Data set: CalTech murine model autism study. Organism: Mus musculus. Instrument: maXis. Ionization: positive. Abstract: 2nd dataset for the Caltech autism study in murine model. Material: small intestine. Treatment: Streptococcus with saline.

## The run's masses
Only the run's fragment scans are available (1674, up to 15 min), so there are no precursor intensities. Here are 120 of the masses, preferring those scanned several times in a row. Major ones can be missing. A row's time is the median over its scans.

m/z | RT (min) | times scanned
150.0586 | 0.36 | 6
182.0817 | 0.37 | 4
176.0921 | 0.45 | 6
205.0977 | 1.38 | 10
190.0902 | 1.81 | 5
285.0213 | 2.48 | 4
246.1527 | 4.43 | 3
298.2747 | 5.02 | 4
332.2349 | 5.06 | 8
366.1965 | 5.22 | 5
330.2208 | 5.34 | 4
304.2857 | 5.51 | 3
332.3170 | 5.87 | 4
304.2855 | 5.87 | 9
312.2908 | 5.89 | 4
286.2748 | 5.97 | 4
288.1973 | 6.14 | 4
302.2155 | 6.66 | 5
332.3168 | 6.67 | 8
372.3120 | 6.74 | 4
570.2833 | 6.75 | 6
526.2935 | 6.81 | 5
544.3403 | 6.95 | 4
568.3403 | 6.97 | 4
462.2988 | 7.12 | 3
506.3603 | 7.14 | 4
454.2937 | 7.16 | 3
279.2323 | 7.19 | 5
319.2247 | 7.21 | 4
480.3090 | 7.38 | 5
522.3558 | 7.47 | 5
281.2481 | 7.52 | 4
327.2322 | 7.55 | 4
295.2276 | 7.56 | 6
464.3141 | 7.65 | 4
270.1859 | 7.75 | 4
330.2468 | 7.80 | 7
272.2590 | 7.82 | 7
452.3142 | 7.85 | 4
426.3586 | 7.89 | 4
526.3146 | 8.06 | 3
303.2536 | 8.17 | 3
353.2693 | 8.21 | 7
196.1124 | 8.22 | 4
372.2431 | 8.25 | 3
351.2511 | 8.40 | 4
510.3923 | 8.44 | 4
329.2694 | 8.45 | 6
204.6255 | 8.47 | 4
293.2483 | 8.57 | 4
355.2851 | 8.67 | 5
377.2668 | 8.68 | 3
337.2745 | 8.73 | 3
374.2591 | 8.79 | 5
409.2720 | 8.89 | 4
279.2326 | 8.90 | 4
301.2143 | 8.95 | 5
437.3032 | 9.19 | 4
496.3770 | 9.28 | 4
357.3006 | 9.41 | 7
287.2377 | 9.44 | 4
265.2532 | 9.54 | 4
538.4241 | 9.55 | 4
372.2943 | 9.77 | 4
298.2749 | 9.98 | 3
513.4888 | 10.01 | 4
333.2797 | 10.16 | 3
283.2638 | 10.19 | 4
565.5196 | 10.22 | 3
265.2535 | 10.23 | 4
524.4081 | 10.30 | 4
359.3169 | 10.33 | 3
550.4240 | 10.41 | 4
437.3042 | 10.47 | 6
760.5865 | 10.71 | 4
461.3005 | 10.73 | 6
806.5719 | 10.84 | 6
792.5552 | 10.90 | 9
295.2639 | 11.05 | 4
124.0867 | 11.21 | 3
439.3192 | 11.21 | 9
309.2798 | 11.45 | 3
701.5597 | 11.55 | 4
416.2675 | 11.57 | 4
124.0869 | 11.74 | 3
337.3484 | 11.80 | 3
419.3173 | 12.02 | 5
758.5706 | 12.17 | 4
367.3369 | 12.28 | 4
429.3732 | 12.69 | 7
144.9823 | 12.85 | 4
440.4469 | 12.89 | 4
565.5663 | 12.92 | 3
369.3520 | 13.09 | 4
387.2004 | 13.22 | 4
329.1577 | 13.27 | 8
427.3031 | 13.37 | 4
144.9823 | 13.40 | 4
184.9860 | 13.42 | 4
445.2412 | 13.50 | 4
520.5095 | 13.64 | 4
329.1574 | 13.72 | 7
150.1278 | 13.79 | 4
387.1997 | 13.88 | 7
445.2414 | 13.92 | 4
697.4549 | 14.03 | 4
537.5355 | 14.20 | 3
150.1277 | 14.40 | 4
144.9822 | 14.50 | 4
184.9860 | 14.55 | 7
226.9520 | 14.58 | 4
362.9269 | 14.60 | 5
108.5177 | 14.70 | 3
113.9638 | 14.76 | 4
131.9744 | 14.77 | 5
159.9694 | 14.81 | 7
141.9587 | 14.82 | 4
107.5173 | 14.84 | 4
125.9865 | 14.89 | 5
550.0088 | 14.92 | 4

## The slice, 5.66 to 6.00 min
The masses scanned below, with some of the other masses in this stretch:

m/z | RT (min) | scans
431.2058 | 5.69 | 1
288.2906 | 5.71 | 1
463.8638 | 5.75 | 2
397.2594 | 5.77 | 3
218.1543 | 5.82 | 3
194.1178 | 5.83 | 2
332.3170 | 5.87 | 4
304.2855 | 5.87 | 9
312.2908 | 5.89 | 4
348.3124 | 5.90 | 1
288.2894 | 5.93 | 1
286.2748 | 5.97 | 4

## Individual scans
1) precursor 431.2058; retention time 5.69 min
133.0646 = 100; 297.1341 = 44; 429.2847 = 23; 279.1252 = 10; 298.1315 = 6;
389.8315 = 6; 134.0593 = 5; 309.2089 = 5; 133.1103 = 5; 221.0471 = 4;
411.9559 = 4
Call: Tentative composition C24H31O7+. This scan alone may not settle the call. Estimated probability 0.68.
Assigned peaks:
133.0646 = C9H9O+
297.1341 = C15H21O6+

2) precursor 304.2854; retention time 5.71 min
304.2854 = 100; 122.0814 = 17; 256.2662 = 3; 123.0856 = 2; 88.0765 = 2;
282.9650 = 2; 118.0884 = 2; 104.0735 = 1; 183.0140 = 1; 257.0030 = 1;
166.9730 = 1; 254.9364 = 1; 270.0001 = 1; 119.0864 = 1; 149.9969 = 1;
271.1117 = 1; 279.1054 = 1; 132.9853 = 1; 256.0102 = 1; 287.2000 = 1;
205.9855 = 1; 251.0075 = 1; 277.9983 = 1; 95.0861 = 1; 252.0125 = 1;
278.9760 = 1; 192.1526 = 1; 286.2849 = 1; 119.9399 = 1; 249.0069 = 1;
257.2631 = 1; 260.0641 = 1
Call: Tentative composition C17H38NO3+. Estimated probability 0.80.
Assigned peaks:
88.0765 = C4H10NO+
95.0861 = C7H11+
119.0864 = C9H11+
122.0814 = C4H12NO3+
304.2854 = precursor

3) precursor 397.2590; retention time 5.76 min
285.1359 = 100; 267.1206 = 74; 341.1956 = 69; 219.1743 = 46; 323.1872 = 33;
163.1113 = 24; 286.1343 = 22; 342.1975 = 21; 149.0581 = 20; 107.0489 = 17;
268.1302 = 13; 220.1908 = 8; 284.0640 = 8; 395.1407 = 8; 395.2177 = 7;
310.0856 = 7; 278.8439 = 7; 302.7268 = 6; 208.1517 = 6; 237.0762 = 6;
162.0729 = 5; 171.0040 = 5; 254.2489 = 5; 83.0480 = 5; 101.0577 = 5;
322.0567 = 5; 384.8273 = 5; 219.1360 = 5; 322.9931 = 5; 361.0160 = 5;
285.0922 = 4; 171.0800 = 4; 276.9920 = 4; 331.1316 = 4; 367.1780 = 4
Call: Tentative composition C22H37O6+. This scan alone may not settle the call.

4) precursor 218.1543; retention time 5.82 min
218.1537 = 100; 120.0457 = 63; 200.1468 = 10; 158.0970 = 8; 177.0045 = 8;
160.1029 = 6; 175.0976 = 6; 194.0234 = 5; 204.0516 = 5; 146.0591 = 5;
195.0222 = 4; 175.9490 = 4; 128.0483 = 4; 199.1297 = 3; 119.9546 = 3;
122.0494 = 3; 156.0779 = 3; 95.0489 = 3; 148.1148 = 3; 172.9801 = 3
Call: Tentative composition C14H20NO+.

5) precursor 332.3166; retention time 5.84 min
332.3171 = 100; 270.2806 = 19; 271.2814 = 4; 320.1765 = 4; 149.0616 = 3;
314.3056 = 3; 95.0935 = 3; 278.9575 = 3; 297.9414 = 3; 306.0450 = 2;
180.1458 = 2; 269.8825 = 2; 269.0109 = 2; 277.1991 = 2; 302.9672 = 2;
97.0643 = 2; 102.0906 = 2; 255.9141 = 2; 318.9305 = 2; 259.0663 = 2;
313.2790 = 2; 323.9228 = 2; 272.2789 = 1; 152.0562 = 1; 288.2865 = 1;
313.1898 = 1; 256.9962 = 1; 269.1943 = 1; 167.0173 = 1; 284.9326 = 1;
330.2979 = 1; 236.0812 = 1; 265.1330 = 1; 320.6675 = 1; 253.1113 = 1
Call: The ion is C19H42NO3+.

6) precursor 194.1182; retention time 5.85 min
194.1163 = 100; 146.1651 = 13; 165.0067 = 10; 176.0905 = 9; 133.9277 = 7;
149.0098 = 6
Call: Tentative composition C11H16NO2+.

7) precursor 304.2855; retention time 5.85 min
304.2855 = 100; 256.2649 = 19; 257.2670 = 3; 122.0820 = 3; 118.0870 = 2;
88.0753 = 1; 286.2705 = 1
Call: Tentative composition C17H38NO3+. This scan alone may not settle the call.

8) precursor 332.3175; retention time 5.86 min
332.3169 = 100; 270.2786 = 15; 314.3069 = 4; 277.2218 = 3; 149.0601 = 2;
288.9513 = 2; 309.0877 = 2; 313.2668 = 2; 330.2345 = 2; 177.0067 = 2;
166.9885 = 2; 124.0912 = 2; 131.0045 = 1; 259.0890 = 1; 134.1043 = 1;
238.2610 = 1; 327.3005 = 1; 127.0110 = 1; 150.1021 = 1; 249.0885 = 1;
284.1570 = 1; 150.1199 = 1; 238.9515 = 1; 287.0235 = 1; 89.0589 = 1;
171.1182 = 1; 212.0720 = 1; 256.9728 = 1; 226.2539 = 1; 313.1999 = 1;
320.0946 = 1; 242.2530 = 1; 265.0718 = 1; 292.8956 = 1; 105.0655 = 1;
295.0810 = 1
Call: Tentative composition C19H42NO3+. This scan alone may not settle the call.

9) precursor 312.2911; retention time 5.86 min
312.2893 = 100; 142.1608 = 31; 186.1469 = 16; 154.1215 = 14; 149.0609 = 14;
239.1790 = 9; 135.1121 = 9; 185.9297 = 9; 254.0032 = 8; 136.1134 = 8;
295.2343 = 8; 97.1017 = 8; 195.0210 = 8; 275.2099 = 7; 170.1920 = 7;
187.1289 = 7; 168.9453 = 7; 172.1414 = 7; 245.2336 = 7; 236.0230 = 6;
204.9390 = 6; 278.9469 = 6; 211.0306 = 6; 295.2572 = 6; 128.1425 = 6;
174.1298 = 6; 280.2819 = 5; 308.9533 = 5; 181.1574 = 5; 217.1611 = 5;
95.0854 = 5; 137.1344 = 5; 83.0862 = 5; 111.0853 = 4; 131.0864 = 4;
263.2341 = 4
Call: The ion is C19H38NO2+. This scan alone may not settle the call.

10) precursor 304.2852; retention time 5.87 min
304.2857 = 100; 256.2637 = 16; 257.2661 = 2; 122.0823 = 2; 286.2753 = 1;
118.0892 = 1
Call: Tentatively N,N-bis(2-hydroxyethyl)tridecan-1-amine oxide, CCCCCCCCCCCCC[N+]([O-])(CCO)CCO or a related isomer (C17H37NO3, [M+H]+). Estimated probability 0.52. Likely class: Organonitrogen compounds.
Assigned peaks:
256.2637 = C16H34NO+ loss of CH4O2
286.2753 = C17H36NO2+ loss of H2O
304.2857 = precursor
Structure candidates for C17H37NO3 [M+H]+, most likely first:
N,N-bis(2-hydroxyethyl)tridecan-1-amine oxide, CCCCCCCCCCCCC[N+]([O-])(CCO)CCO 0.40
something else 0.60

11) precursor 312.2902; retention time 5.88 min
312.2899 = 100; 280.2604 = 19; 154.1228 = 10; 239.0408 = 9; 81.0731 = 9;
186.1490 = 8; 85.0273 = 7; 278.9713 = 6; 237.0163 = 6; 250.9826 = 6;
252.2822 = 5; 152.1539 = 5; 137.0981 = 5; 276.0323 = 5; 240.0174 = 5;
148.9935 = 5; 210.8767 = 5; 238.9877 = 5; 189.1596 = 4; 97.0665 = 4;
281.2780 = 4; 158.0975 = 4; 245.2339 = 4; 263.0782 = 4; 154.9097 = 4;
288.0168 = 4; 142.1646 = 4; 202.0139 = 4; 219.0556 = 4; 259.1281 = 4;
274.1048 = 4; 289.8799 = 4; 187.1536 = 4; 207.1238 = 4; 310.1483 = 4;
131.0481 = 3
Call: Tentative composition C19H38NO2+.

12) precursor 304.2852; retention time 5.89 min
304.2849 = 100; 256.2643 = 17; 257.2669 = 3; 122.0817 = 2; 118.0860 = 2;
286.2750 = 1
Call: Tentatively N,N-bis(2-hydroxyethyl)tridecan-1-amine oxide, CCCCCCCCCCCCC[N+]([O-])(CCO)CCO or a related isomer (C17H37NO3, [M+H]+). Estimated probability 0.52. Likely class: Organonitrogen compounds.
Assigned peaks:
118.0860 = C5H12NO2+
122.0817 = C4H12NO3+
256.2643 = C16H34NO+ loss of CH4O2
286.2750 = C17H36NO2+ loss of H2O
304.2849 = precursor
Structure candidates for C17H37NO3 [M+H]+, most likely first:
N,N-bis(2-hydroxyethyl)tridecan-1-amine oxide, CCCCCCCCCCCCC[N+]([O-])(CCO)CCO 0.40
something else 0.60

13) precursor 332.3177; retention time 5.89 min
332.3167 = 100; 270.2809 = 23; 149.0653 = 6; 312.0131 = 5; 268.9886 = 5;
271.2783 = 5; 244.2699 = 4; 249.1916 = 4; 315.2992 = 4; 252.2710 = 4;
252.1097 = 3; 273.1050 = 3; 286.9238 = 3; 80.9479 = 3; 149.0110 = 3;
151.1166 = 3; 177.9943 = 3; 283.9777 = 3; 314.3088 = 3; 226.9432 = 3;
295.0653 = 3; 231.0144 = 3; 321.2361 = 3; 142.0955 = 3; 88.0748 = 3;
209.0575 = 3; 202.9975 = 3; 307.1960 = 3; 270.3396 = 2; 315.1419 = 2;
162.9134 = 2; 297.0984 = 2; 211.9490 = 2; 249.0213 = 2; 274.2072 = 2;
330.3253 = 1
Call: Tentative composition C19H42NO3+. This scan alone may not settle the call.

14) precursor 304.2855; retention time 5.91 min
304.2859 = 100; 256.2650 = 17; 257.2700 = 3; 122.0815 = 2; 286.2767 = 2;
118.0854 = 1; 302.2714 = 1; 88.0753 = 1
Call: Tentative composition C17H38NO3+. This scan alone may not settle the call.

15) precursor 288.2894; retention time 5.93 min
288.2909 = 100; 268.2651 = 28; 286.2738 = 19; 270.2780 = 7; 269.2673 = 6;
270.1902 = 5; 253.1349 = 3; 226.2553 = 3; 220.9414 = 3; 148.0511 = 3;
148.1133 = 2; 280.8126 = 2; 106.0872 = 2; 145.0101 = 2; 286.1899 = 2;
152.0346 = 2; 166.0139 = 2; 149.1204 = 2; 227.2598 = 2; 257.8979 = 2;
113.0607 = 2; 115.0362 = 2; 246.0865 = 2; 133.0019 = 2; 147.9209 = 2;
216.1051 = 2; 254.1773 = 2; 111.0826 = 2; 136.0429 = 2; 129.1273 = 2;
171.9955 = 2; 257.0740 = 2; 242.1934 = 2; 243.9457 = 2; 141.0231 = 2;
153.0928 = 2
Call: The ion is C17H38NO2+. This scan alone may not settle the call.

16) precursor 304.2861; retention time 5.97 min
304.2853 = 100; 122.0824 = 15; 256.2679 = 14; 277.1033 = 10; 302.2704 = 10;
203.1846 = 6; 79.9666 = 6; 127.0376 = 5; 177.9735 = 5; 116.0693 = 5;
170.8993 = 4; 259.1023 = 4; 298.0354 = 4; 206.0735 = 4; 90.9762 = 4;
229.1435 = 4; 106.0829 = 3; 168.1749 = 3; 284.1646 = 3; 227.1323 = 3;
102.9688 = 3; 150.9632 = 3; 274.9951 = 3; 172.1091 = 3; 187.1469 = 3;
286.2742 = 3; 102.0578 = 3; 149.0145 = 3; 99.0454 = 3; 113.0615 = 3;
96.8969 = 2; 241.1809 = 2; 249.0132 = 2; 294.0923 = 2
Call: Tentative composition C17H38NO3+. This scan alone may not settle the call.

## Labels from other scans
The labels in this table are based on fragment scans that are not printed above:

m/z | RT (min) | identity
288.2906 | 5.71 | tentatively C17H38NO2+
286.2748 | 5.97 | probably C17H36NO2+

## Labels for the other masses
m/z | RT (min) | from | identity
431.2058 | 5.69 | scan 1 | tentatively C24H31O7+
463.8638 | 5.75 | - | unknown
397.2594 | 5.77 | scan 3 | tentatively C22H37O6+
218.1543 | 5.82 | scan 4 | tentatively C14H20NO+
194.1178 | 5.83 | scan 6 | tentatively C11H16NO2+
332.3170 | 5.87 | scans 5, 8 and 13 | probably C19H42NO3+
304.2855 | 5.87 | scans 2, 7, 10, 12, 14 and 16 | tentatively N,N-bis(2-hydroxyethyl)tridecan-1-amine oxide or an isomer, C17H37NO3 [M+H]+, usually a lab contaminant
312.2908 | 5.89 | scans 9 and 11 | probably C19H38NO2+
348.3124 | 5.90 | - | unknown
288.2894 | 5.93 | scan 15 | probably C17H38NO2+